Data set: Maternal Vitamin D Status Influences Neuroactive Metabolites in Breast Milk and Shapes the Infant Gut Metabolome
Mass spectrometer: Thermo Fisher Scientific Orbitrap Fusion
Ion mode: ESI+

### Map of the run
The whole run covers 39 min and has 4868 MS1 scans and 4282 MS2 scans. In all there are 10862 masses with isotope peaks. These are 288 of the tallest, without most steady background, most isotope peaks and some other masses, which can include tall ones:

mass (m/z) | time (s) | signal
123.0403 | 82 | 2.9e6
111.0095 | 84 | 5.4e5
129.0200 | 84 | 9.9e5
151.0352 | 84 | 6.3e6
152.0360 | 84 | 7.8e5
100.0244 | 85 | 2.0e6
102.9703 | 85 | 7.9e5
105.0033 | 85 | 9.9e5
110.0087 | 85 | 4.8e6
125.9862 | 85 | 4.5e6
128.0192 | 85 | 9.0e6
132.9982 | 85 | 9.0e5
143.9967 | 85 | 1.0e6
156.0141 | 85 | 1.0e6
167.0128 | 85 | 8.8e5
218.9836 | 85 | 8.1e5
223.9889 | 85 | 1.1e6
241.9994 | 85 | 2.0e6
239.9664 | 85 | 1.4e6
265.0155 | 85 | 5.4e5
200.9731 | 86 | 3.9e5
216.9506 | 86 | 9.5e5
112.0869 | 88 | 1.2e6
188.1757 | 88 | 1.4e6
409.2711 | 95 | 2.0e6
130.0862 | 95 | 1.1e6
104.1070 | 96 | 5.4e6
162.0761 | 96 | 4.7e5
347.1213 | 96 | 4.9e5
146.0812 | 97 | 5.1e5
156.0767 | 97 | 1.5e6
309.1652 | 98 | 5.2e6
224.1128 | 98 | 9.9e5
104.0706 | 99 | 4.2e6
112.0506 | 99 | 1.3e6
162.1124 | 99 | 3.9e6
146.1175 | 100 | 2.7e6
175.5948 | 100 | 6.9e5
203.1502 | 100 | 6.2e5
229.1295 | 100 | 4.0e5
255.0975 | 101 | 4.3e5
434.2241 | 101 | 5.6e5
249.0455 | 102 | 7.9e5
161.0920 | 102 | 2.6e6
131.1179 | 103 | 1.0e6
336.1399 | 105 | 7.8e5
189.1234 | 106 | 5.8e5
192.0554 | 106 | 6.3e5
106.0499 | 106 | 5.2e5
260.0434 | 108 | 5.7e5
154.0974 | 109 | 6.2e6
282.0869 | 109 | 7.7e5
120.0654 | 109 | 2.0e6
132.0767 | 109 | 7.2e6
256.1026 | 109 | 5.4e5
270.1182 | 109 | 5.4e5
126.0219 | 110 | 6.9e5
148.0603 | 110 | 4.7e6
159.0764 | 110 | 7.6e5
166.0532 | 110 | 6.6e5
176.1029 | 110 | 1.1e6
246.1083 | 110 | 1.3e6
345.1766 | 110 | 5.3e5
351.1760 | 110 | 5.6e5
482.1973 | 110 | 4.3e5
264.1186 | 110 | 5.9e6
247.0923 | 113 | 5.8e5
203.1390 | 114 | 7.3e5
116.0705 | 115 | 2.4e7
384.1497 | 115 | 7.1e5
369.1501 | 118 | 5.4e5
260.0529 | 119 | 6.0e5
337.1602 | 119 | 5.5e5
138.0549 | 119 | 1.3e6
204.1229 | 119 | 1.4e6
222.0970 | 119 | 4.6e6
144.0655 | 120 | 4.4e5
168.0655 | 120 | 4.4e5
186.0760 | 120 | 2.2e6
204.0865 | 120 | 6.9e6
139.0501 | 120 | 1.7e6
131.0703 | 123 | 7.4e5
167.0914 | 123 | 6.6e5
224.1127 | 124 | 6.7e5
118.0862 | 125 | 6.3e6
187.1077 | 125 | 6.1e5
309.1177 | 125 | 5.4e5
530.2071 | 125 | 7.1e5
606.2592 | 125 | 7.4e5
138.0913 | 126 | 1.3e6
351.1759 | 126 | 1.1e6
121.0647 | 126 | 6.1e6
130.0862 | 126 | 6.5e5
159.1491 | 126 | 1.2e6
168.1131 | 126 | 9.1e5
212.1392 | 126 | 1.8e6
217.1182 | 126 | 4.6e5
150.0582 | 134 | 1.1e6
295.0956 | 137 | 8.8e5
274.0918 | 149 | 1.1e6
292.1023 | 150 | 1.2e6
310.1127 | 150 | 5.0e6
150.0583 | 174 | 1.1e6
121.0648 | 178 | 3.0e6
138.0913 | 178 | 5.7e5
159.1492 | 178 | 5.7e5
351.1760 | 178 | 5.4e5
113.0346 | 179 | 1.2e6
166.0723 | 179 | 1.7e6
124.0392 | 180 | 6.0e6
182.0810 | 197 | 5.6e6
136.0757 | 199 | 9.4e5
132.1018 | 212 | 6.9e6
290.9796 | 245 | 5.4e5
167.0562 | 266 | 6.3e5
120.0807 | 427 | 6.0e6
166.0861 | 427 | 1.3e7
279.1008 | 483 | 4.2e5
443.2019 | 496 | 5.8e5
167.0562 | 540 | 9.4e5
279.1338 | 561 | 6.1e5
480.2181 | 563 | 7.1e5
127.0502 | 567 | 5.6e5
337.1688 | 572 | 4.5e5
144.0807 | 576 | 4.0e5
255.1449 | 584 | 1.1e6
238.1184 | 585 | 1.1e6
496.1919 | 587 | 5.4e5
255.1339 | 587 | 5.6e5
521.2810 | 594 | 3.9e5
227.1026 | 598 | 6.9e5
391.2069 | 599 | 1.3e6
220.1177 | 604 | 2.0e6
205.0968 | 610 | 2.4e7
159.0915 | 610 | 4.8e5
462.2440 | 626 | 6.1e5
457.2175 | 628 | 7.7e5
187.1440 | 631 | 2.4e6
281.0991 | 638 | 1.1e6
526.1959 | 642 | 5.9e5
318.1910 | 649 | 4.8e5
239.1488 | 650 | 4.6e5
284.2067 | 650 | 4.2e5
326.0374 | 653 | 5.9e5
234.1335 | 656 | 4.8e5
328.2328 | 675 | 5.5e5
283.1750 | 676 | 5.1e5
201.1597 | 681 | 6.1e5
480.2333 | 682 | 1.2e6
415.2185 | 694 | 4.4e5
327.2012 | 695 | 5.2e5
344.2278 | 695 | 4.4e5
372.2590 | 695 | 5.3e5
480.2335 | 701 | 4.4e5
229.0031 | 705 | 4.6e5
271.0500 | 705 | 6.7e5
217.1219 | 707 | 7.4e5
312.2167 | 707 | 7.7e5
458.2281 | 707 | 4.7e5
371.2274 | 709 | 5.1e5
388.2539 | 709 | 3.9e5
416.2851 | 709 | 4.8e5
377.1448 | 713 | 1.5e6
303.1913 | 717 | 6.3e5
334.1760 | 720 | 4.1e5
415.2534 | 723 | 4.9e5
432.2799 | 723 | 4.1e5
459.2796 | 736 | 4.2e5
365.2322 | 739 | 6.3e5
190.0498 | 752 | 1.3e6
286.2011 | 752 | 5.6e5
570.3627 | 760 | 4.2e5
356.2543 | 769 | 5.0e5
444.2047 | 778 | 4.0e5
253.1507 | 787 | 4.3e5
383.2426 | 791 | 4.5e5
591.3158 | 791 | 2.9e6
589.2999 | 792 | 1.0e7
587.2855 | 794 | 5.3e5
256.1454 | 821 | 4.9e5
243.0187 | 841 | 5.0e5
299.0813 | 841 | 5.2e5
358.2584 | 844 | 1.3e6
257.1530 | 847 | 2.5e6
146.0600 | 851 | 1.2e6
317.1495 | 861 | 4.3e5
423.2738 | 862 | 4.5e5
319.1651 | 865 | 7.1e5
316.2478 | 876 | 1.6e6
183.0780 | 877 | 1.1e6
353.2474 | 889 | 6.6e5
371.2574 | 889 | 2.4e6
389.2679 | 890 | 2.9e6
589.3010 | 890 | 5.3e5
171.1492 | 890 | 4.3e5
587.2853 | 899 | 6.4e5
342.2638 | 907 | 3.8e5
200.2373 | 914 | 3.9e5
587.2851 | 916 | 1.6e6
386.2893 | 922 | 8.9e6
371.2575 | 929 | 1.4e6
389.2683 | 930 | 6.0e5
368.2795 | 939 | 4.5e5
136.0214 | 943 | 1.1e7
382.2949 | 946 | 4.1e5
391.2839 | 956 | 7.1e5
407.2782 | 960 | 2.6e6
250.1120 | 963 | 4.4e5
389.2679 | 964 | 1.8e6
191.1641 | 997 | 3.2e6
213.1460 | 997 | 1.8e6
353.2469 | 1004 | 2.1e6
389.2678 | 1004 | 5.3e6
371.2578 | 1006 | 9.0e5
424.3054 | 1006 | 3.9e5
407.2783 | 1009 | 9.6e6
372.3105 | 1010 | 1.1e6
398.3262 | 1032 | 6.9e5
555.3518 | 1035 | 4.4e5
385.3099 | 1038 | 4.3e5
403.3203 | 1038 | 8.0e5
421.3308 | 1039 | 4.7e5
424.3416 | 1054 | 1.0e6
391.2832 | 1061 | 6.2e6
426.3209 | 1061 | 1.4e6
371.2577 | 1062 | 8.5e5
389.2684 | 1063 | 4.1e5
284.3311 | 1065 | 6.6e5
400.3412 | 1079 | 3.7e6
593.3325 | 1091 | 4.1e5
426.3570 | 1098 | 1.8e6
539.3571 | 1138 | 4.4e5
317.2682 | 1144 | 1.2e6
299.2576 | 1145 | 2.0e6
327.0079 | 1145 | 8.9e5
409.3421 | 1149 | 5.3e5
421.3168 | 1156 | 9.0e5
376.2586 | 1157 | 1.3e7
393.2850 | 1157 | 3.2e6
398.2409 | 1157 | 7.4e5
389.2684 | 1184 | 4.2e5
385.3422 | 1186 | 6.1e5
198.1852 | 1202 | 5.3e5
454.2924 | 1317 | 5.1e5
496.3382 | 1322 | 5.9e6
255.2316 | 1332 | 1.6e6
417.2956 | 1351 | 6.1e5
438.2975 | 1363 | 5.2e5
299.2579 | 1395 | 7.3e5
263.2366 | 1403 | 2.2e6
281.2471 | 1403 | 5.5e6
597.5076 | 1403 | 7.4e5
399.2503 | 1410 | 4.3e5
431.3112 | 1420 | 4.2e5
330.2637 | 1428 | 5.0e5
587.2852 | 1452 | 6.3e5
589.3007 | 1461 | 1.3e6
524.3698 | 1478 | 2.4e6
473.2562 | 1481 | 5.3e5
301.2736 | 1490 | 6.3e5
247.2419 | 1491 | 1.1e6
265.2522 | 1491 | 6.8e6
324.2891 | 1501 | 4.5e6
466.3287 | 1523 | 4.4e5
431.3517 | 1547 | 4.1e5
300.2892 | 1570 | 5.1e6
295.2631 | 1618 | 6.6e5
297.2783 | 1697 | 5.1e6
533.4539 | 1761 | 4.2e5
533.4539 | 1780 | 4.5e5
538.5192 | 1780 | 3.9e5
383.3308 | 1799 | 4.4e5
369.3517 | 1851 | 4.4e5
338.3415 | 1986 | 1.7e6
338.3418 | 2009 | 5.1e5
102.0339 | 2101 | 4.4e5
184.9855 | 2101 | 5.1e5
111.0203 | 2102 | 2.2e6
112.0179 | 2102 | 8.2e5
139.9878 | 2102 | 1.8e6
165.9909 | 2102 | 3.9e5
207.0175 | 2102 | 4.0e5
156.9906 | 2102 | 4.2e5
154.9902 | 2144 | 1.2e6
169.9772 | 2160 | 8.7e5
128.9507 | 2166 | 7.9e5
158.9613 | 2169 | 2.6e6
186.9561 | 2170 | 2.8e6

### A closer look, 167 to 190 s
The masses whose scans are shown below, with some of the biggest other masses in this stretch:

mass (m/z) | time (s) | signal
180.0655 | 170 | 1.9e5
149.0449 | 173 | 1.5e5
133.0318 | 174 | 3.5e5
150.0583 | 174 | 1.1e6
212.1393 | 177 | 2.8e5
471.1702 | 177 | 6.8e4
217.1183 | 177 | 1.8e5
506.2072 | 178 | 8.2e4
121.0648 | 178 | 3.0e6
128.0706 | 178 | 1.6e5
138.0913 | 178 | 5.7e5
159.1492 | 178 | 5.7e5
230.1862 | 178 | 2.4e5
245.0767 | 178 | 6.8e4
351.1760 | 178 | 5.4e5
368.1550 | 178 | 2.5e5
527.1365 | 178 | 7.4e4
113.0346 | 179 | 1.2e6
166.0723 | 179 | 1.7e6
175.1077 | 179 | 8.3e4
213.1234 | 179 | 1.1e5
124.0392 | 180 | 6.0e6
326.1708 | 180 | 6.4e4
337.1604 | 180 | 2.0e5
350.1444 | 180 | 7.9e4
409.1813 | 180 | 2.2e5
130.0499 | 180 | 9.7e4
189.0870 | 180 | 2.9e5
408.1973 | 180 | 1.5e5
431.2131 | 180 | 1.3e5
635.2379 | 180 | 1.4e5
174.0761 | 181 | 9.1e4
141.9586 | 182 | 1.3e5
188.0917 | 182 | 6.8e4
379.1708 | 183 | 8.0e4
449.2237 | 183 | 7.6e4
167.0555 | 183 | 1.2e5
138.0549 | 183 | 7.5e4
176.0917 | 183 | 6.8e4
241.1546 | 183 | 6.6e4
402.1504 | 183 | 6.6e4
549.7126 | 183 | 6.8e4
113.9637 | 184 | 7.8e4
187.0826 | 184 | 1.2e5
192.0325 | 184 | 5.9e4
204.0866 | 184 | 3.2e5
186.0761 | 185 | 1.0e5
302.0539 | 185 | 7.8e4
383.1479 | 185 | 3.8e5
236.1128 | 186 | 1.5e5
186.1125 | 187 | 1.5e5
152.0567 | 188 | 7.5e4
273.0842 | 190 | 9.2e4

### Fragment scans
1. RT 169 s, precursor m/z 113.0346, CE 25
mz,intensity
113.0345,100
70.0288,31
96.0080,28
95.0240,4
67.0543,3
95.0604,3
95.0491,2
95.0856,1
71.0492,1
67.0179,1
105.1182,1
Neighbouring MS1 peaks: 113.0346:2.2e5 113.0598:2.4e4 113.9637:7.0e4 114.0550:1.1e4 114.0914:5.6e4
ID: [M+H]+ of C4H4N2O2; probably Uracil, O=c1cc[nH]c(=O)[nH]1 or a near isomer.
Chance of each structure for C4H4N2O2 [M+H]+:
  Uracil, O=c1cc[nH]c(=O)[nH]1, p=0.40
  other, p=0.60
Peak formulas, by exact mass:
  113.0345 = C4H5N2O2+ (precursor)
  96.0080 = C4H2NO2+ loss of NH3
  95.0240 = C4H3N2O+ loss of H2O
  70.0288 = C3H4NO+ loss of HNCO

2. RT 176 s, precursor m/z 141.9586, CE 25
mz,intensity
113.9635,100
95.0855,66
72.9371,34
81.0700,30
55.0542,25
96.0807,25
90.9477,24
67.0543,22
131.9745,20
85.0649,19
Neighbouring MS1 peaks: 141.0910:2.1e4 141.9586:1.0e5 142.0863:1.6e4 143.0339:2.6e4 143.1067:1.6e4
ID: Reads as inorganic or metal-containing ion.

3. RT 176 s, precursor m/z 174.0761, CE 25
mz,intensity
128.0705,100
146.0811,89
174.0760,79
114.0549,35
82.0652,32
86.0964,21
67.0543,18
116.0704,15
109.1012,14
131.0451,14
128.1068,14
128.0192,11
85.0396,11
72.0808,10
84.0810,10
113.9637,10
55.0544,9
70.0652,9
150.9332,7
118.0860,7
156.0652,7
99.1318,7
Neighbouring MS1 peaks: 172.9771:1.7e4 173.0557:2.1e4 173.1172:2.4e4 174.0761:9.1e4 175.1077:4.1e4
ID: Composition C7H12NO4+; not identified further.
Chance of each structure for C7H13NO5 [M+H-H2O]+:
  CC(NC(C(=O)O)C(C)O)C(=O)O, p=0.08
  CCC(NC(CO)C(=O)O)C(=O)O, p=0.04
  other, p=0.88
Peak formulas, by exact mass:
  174.0760 = C7H12NO4+ (precursor)
  156.0652 = C7H10NO3+ loss of H2O
  146.0811 = C6H12NO3+ loss of CO
  128.0705 = C6H10NO2+ loss of CH2O2
  118.0860 = C5H12NO2+ loss of C2O2
  116.0704 = C5H10NO2+ loss of C2H2O2
  114.0549 = C5H8NO2+ loss of C2H4O2
  86.0964 = C5H12N+ loss of C2O4
  84.0810 = C5H10N+ loss of C2H2O4
  82.0652 = C5H8N+ loss of C2H4O4
  72.0808 = C4H10N+
  70.0652 = C4H8N+
  67.0543 = C5H7+
  55.0544 = C4H7+

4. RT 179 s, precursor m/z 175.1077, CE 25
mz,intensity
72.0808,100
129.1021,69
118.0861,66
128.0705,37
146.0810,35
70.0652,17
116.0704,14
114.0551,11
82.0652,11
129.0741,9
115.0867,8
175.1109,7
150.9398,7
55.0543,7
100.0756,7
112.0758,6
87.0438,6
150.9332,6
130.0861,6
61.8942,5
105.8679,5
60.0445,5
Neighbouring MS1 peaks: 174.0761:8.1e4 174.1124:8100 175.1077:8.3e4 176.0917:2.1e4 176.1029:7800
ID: [M+H]+ of C7H14N2O3; probably Gly-Val, CC(C)C(NC(=O)CN)C(=O)O or a near isomer.
Peak formulas, by exact mass:
  146.0810 = C6H12NO3+ loss of CH3N
  130.0861 = C6H12NO2+ loss of CH3NO
  129.1021 = C6H13N2O+ loss of CH2O2
  128.0705 = C6H10NO2+ loss of CH5NO
  118.0861 = C5H12NO2+ loss of C2H3NO
  116.0704 = C5H10NO2+ loss of C2H5NO
  115.0867 = C5H11N2O+ loss of C2H4O2
  114.0551 = C5H8NO2+ loss of C2H7NO
  112.0758 = C6H10NO+ loss of CH5NO2
  100.0756 = C5H10NO+ loss of C2H5NO2
  87.0438 = C4H7O2+ loss of C3H8N2O
  82.0652 = C5H8N+ loss of C2H7NO3
  72.0808 = C4H10N+
  70.0652 = C4H8N+
  60.0445 = C2H6NO+
  55.0543 = C4H7+

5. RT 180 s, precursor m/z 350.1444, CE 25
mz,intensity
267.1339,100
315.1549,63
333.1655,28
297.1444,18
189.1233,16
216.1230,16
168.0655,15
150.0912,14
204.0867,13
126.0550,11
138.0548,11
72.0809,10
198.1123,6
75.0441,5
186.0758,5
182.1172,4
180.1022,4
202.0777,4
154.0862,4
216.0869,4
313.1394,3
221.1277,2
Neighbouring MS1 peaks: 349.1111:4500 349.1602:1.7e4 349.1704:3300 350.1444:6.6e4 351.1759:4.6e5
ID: Composition C14H24NO9+; not identified further. Another ion of the same compound would help confirm this. Much of the strong signal is not assigned to this ion.

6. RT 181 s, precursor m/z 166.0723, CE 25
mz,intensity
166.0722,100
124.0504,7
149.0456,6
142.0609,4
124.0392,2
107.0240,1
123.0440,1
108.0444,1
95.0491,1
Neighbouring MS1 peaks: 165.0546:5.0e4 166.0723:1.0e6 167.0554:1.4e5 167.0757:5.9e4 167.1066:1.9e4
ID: C6H8N5O+; most likely C6H7N5O as [M+H]+. No structure assigned.
Chance of each structure for C6H7N5O [M+H]+:
  7-MeG, Cn1cnc2nc(N)nc(O)c21, p=0.31
  1-Methylguanine, Cn1c(N)nc2nc[nH]c2c1=O, p=0.09
  9-Methylguanine, Cn1cnc2c(O)nc(N)nc21, p=0.04
  other, p=0.56
Peak formulas, by exact mass:
  166.0722 = C6H8N5O+ (precursor)
  149.0456 = C6H5N4O+ loss of NH3
  124.0504 = C5H6N3O+ loss of CH2N2
  107.0240 = C5H3N2O+ loss of CH5N3

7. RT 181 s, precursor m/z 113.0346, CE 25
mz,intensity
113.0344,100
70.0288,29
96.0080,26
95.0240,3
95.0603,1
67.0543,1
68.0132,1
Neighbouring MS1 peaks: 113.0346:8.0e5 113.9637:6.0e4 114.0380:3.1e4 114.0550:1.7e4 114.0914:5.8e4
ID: [M+H]+ of C4H4N2O2; probably Uracil, O=c1cc[nH]c(=O)[nH]1 or a near isomer. Likely class: Diazines.
Chance of each structure for C4H4N2O2 [M+H]+:
  Uracil, O=c1cc[nH]c(=O)[nH]1, p=0.40
  other, p=0.60
Peak formulas, by exact mass:
  113.0344 = C4H5N2O2+ (precursor)
  96.0080 = C4H2NO2+ loss of NH3
  95.0240 = C4H3N2O+ loss of H2O
  70.0288 = C3H4NO+ loss of HNCO

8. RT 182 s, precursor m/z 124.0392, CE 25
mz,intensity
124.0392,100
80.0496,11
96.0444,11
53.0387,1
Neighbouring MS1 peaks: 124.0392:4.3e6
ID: [M+H]+ of C6H5NO2, probably nicotinic acid, O=C(O)c1cccnc1.
Chance of each structure for C6H5NO2 [M+H]+:
  nicotinic acid, O=C(O)c1cccnc1, p=0.74
  Isonicotinic acid, O=C(O)c1ccncc1, p=0.07
  1,4-dihydrofuro[3,4-b]pyrrol-6-one, O=C1OCc2cc[nH]c21, p=0.03
  other, p=0.16
Peak formulas, by exact mass:
  124.0392 = C6H6NO2+ (precursor)
  96.0444 = C5H6NO+ loss of CO
  80.0496 = C5H6N+ loss of CO2
  53.0387 = C4H5+ loss of C2HNO2

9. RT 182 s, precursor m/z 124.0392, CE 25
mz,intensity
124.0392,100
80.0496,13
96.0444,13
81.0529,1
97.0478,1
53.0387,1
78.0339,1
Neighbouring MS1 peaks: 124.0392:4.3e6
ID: Composition C6H6NO2+; not identified further.
Peak formulas, by exact mass:
  124.0392 = C6H6NO2+ (precursor)
  96.0444 = C5H6NO+ loss of CO
  80.0496 = C5H6N+ loss of CO2
  78.0339 = C5H4N+ loss of CH2O2
  53.0387 = C4H5+ loss of C2HNO2

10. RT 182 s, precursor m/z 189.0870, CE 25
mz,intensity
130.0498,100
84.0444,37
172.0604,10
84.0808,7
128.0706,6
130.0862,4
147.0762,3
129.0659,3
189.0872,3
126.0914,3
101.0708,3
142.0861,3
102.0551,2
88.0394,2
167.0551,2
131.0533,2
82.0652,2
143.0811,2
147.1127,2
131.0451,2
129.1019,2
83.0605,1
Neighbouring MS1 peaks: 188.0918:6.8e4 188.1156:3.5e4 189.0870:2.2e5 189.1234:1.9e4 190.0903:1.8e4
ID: [M+H]+ of Aceglutamide (C7H12N2O4); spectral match. CC(=O)NC(CCC(N)=O)C(=O)O.
Peak formulas, by exact mass:
  189.0872 = C7H13N2O4+ (precursor)
  172.0604 = C7H10NO4+ loss of NH3
  147.0762 = C5H11N2O3+ loss of C2H2O
  143.0811 = C6H11N2O2+ loss of CH2O2
  130.0498 = C5H8NO3+ loss of C2H5NO
  129.0659 = C5H9N2O2+ loss of C2H4O2
  102.0551 = C4H8NO2+ loss of C3H5NO2
  101.0708 = C4H9N2O+ loss of C3H4O3
  84.0444 = C4H6NO+
  83.0605 = C4H7N2+

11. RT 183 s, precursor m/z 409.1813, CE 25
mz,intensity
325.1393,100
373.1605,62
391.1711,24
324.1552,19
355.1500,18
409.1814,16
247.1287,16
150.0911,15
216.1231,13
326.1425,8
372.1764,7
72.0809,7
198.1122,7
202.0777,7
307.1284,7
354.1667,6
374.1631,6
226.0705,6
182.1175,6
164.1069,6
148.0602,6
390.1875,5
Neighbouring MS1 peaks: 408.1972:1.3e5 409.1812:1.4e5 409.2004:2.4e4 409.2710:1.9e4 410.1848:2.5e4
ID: C16H29N2O10+; most likely C16H28N2O10 as [M+H]+. No structure assigned. Likely class: Carboxylic acids and derivatives.
Chance of each structure for C16H28N2O10 [M+H]+:
  N-(1-deoxyfructos-1-yl)-valyl-glutamate, CC(C)C(NCC1(O)OCC(O)C(O)C1O)C(=O)NC(CCC(=O)O)C(=O)O, p=0.11
  N-(1-deoxyfructos-1-yl)-isoleucyl-aspartate, CCC(C)C(NCC1(O)OCC(O)C(O)C1O)C(=O)NC(CC(=O)O)C(=O)O, p=0.03
  CC(C)C(NCC(=O)C(O)C(O)C(O)CO)C(=O)NC(CCC(=O)O)C(=O)O (in silico), p=0.03
  other, p=0.83
Peak formulas, by exact mass:
  409.1814 = C16H29N2O10+ (precursor)
  391.1711 = C16H27N2O9+ loss of H2O
  373.1605 = C16H25N2O8+ loss of 2 H2O
  355.1500 = C16H23N2O7+ loss of 3 H2O
  325.1393 = C15H21N2O6+
  307.1284 = C15H19N2O5+
  247.1287 = C10H19N2O5+
  216.1231 = C10H18NO4+
  198.1122 = C10H16NO3+
  182.1175 = C10H16NO2+
  164.1069 = C10H14NO+
  150.0911 = C9H12NO+
  148.0602 = C5H10NO4+
  72.0809 = C4H10N+

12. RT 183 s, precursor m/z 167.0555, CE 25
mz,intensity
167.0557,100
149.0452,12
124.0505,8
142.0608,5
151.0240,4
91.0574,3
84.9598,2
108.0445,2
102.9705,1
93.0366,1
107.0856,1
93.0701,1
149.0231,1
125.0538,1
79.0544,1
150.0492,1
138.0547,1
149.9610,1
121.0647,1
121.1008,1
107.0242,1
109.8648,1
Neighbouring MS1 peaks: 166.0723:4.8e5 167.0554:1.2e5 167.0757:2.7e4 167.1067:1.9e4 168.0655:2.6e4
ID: Reads as siloxane background ion. A better scan would help confirm this.

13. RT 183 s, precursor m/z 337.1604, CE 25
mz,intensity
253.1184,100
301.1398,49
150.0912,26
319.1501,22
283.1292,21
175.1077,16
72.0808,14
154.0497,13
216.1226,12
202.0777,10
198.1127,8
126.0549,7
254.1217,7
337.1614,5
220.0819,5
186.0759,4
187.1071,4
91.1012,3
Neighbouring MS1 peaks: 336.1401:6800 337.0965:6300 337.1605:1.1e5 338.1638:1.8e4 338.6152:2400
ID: C13H25N2O8+; most likely C13H24N2O8 as [M+H]+. No structure assigned.
Peak formulas, by exact mass:
  337.1614 = C13H25N2O8+ (precursor)
  319.1501 = C13H23N2O7+ loss of H2O
  301.1398 = C13H21N2O6+ loss of 2 H2O
  283.1292 = C13H19N2O5+ loss of 3 H2O
  253.1184 = C12H17N2O4+
  220.0819 = C8H14NO6+
  216.1226 = C10H18NO4+
  198.1127 = C10H16NO3+
  175.1077 = C7H15N2O3+
  154.0497 = C7H8NO3+
  150.0912 = C9H12NO+
  126.0549 = C6H8NO2+
  72.0808 = C4H10N+

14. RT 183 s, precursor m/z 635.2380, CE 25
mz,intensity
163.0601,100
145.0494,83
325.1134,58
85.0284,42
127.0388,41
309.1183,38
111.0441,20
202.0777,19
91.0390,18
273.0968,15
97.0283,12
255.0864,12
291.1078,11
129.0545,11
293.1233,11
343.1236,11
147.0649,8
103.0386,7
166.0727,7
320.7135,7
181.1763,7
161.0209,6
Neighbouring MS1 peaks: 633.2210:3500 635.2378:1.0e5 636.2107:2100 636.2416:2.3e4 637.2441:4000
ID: C24H43O19+; most likely C24H42O19 as [M+H]+. No structure assigned.
Peak formulas, by exact mass:
  343.1236 = C12H23O11+
  325.1134 = C12H21O10+
  309.1183 = C12H21O9+
  293.1233 = C12H21O8+
  291.1078 = C12H19O8+
  273.0968 = C12H17O7+
  255.0864 = C12H15O6+
  163.0601 = C6H11O5+
  147.0649 = C6H11O4+
  145.0494 = C6H9O4+
  129.0545 = C6H9O3+
  127.0388 = C6H7O3+
  111.0441 = C6H7O2+
  103.0386 = C4H7O3+
  97.0283 = C5H5O2+
  91.0390 = C3H7O3+
  85.0284 = C4H5O2+

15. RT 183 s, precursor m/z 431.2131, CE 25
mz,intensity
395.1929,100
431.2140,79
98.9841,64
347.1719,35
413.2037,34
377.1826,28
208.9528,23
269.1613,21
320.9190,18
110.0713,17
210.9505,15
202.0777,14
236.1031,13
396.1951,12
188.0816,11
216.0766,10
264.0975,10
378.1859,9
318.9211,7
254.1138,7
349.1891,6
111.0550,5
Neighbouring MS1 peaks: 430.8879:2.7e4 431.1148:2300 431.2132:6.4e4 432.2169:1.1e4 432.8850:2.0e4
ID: Composition C18H31N4O8+; not identified further. Another ion of the same compound would help confirm this.
Peak formulas, by exact mass:
  431.2140 = C18H31N4O8+ (precursor)
  413.2037 = C18H29N4O7+ loss of H2O
  395.1929 = C18H27N4O6+ loss of 2 H2O
  377.1826 = C18H25N4O5+ loss of 3 H2O
  347.1719 = C17H23N4O4+
  269.1613 = C12H21N4O3+
  254.1138 = C11H16N3O4+
  236.1031 = C11H14N3O3+
  216.0766 = C11H10N3O2+
  188.0816 = C10H10N3O+
  111.0550 = C5H7N2O+
  110.0713 = C5H8N3+

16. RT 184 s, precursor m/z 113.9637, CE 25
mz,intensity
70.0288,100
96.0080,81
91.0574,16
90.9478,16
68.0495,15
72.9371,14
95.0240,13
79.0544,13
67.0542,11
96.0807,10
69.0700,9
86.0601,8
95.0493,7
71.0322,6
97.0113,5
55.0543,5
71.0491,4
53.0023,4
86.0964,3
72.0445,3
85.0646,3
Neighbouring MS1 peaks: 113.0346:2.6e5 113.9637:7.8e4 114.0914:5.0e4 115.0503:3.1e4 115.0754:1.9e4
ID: Probably not a sample metabolite as such: iron adduct ion, FeC2H4NO+. A better scan would help confirm this. The spectrum may be mixed.

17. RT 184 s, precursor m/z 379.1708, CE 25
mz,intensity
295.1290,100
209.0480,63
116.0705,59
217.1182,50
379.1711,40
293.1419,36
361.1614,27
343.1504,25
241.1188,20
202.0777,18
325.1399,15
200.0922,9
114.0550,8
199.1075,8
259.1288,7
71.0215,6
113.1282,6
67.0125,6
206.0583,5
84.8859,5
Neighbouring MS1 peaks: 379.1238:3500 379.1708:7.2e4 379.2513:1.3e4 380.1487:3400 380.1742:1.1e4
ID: Best ion formula, uncertain: C15H27N2O9+.
Peak formulas, by exact mass:
  379.1711 = C15H27N2O9+ (precursor)
  361.1614 = C15H25N2O8+ loss of H2O
  343.1504 = C15H23N2O7+ loss of 2 H2O
  325.1399 = C15H21N2O6+ loss of 3 H2O
  295.1290 = C14H19N2O5+
  259.1288 = C11H19N2O5+
  241.1188 = C11H17N2O4+
  217.1182 = C9H17N2O4+
  200.0922 = C9H14NO4+
  199.1075 = C9H15N2O3+
  116.0705 = C5H10NO2+
  114.0550 = C5H8NO2+

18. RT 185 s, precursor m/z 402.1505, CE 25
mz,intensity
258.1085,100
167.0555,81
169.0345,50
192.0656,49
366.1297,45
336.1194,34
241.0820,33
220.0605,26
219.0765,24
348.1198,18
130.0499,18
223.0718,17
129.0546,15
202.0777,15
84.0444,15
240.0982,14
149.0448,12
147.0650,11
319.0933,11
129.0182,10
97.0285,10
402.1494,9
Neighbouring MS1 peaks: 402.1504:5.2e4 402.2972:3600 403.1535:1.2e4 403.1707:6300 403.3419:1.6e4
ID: Best ion formula, uncertain: C16H24N3O9+.
Peak formulas, by exact mass:
  402.1494 = C16H24N3O9+ (precursor)
  366.1297 = C16H20N3O7+ loss of 2 H2O
  348.1198 = C16H18N3O6+ loss of 3 H2O
  336.1194 = C15H18N3O6+
  319.0933 = C15H15N2O6+
  258.1085 = C10H16N3O5+
  241.0820 = C10H13N2O5+
  240.0982 = C10H14N3O4+
  223.0718 = C10H11N2O4+
  220.0605 = C11H10NO4+
  219.0765 = C11H11N2O3+
  192.0656 = C10H10NO3+
  169.0345 = C4H9O7+
  167.0555 = C5H11O6+
  149.0448 = C5H9O5+
  147.0650 = C6H11O4+
  130.0499 = C5H8NO3+
  129.0546 = C6H9O3+
  129.0182 = C5H5O4+
  97.0285 = C5H5O2+
  84.0444 = C4H6NO+

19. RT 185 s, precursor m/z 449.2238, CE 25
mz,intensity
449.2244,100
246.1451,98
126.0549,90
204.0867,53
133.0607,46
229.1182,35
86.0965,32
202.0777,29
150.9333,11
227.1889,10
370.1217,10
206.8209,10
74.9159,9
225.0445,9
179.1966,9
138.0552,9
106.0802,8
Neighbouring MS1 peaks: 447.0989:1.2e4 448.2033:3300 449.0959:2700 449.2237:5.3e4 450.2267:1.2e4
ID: C18H33N4O9+; most likely C18H32N4O9 as [M+H]+. No structure assigned.
Chance of each structure for C18H32N4O9 [M+H]+:
  CC(=O)NC1C(NC(=O)CC(NC(=O)C(N)CC(C)C)C(=O)O)OC(CO)C(O)C1O (in silico), p=0.10
  CCC(C)C(N)C(=O)NC(CC(=O)NC1OC(CO)C(O)C(O)C1NC(C)=O)C(=O)O (in silico), p=0.07
  other, p=0.83
Peak formulas, by exact mass:
  449.2244 = C18H33N4O9+ (precursor)
  246.1451 = C10H20N3O4+
  229.1182 = C10H17N2O4+
  204.0867 = C8H14NO5+
  138.0552 = C7H8NO2+
  133.0607 = C4H9N2O3+
  126.0549 = C6H8NO2+
  86.0965 = C5H12N+

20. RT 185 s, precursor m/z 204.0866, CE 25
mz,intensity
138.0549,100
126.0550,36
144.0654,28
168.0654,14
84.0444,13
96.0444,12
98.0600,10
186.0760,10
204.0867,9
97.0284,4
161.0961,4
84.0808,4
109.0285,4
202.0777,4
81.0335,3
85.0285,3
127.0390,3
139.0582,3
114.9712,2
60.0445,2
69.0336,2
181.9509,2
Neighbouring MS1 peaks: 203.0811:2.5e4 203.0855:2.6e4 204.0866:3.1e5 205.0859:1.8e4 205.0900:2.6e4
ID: Composition C8H14NO5+; not identified further. Likely class: Organooxygen compounds. Possibly formed in the source.
Peak formulas, by exact mass:
  204.0867 = C8H14NO5+ (precursor)
  186.0760 = C8H12NO4+ loss of H2O
  168.0654 = C8H10NO3+ loss of 2 H2O
  144.0654 = C6H10NO3+ loss of C2H4O2
  138.0549 = C7H8NO2+
  126.0550 = C6H8NO2+ loss of C2H6O3
  109.0285 = C6H5O2+
  98.0600 = C5H8NO+
  97.0284 = C5H5O2+
  96.0444 = C5H6NO+
  84.0808 = C5H10N+
  84.0444 = C4H6NO+

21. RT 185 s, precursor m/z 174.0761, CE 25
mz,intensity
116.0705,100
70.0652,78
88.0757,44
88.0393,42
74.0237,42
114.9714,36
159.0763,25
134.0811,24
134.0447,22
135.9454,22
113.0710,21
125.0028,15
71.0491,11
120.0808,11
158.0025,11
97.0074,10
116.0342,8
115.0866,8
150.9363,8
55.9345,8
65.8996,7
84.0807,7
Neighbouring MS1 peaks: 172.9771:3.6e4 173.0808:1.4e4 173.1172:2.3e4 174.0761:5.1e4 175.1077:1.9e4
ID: Composition C7H12NO4+; not identified further.
Peak formulas, by exact mass:
  134.0447 = C4H8NO4+ loss of C3H4
  116.0705 = C5H10NO2+ loss of C2H2O2
  116.0342 = C4H6NO3+ loss of C3H6O
  88.0757 = C4H10NO+ loss of C3H2O3
  88.0393 = C3H6NO2+ loss of C4H6O2
  84.0807 = C5H10N+ loss of C2H2O4
  74.0237 = C2H4NO2+
  71.0491 = C4H7O+
  70.0652 = C4H8N+

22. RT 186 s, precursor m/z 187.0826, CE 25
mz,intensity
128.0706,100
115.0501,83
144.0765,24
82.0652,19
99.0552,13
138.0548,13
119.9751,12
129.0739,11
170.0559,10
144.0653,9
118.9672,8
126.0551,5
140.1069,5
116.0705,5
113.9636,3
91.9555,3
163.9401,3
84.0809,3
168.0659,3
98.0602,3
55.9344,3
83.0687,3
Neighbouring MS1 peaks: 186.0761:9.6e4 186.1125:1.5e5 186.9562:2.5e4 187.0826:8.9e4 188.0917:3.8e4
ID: Best ion formula, uncertain: C6H11N4O3+. The spectrum may be mixed.
Peak formulas, by exact mass:
  170.0559 = C6H8N3O3+ loss of NH3
  144.0765 = C5H10N3O2+ loss of HNCO
  116.0705 = C5H10NO2+ loss of CHN3O
  115.0501 = C4H7N2O2+ loss of C2H4N2O
  99.0552 = C4H7N2O+ loss of C2H4N2O2
  82.0652 = C5H8N+

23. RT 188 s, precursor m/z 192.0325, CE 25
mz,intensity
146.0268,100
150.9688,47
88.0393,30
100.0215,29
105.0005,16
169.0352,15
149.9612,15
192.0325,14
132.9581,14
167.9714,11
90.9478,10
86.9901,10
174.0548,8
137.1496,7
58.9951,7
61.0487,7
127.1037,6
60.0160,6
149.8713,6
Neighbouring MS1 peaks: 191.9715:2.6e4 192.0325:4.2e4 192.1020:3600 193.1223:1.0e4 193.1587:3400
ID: Composition C6H10NO4S+; not identified further.
Chance of each structure for C6H9NO4S [M+H]+:
  2-methyl-1,3-thiazolidine-2,4-dicarboxylic acid, CC1(C(=O)O)NC(C(=O)O)CS1, p=0.13
  other, p=0.87
Peak formulas, by exact mass:
  192.0325 = C6H10NO4S+ (precursor)
  146.0268 = C5H8NO2S+ loss of CH2O2
  132.9581 = C3HO4S+ loss of C3H9N
  105.0005 = C3H5O2S+ loss of C3H5NO2
  100.0215 = C4H6NS+ loss of C2H4O4
  88.0393 = C3H6NO2+
  86.9901 = C3H3OS+
  58.9951 = C2H3S+

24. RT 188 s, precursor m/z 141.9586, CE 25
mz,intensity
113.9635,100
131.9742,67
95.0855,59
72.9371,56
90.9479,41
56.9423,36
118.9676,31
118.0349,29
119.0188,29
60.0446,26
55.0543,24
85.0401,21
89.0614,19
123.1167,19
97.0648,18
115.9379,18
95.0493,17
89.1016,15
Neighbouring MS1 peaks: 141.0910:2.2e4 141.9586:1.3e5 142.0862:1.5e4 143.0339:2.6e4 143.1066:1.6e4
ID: Reads as inorganic or metal-containing ion.

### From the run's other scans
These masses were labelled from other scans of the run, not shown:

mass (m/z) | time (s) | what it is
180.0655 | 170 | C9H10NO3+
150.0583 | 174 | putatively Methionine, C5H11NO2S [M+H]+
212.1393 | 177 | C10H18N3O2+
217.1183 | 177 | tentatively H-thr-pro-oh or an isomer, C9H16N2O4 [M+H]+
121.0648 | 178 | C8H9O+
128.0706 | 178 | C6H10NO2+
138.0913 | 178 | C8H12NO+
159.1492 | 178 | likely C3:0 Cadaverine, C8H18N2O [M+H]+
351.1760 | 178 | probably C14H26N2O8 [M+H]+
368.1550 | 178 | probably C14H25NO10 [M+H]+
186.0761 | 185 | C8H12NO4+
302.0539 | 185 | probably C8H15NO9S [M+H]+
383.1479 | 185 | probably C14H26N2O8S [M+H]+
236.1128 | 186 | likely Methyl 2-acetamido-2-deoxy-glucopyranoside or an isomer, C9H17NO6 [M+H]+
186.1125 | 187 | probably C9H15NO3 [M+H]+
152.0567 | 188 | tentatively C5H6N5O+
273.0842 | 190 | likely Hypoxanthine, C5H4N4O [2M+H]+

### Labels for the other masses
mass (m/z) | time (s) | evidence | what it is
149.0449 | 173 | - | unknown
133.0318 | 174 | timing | probably [M+H-NH3]+ of the molecule that gives 150.0583 (putatively Methionine)
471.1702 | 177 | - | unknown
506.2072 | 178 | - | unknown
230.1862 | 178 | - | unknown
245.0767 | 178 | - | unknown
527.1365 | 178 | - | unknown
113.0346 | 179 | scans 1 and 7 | likely Uracil or an isomer, C4H4N2O2 [M+H]+
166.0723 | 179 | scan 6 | probably C6H7N5O [M+H]+
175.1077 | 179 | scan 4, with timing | likely Gly-Val or an isomer, C7H14N2O3 [M+H]+, though it may just be an in-source fragment of the molecule that gives 337.1604 (C13H24N2O8)
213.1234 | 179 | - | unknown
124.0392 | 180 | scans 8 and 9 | likely nicotinic acid, C6H5NO2 [M+H]+
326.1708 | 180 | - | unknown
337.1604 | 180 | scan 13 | probably C13H24N2O8 [M+H]+
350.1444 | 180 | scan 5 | probably C14H24NO9+ (the spectrum may be mixed)
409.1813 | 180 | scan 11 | probably C16H28N2O10 [M+H]+
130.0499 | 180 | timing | probably an in-source fragment of the molecule that gives 189.0870 (putatively Aceglutamide)
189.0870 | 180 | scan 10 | putatively Aceglutamide, C7H12N2O4 [M+H]+
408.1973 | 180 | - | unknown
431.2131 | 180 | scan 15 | probably C18H31N4O8+
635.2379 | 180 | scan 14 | probably C24H42O19 [M+H]+
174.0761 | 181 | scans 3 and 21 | C7H12NO4+
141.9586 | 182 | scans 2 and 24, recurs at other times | probably an inorganic or metal-containing ion (perhaps background, or a peak's tail)
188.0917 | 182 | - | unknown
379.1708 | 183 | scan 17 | tentatively C15H27N2O9+
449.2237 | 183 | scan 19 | probably C18H32N4O9 [M+H]+
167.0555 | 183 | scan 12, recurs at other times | probably a siloxane background ion (perhaps background, or a peak's tail)
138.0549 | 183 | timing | probably an in-source fragment of the molecule that gives 204.0866 (C8H14NO5+)
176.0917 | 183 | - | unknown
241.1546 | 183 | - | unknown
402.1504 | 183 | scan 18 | tentatively C16H24N3O9+
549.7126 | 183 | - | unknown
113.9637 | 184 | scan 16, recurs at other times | probably an iron adduct ion (perhaps background, or a peak's tail)
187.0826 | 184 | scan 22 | tentatively C6H11N4O3+ (the spectrum may be mixed)
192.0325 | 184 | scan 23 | C6H10NO4S+
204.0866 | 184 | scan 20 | C8H14NO5+

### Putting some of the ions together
- At 174 s, 2 masses probably come from one molecule, putatively Methionine (C5H11NO2S): 150.0583 [M+H]+ and 133.0318 [M+H-NH3]+.
- At 180 s, 2 masses probably come from one molecule, putatively Aceglutamide (C7H12N2O4): 189.0870 [M+H]+ and 130.0499 fragment.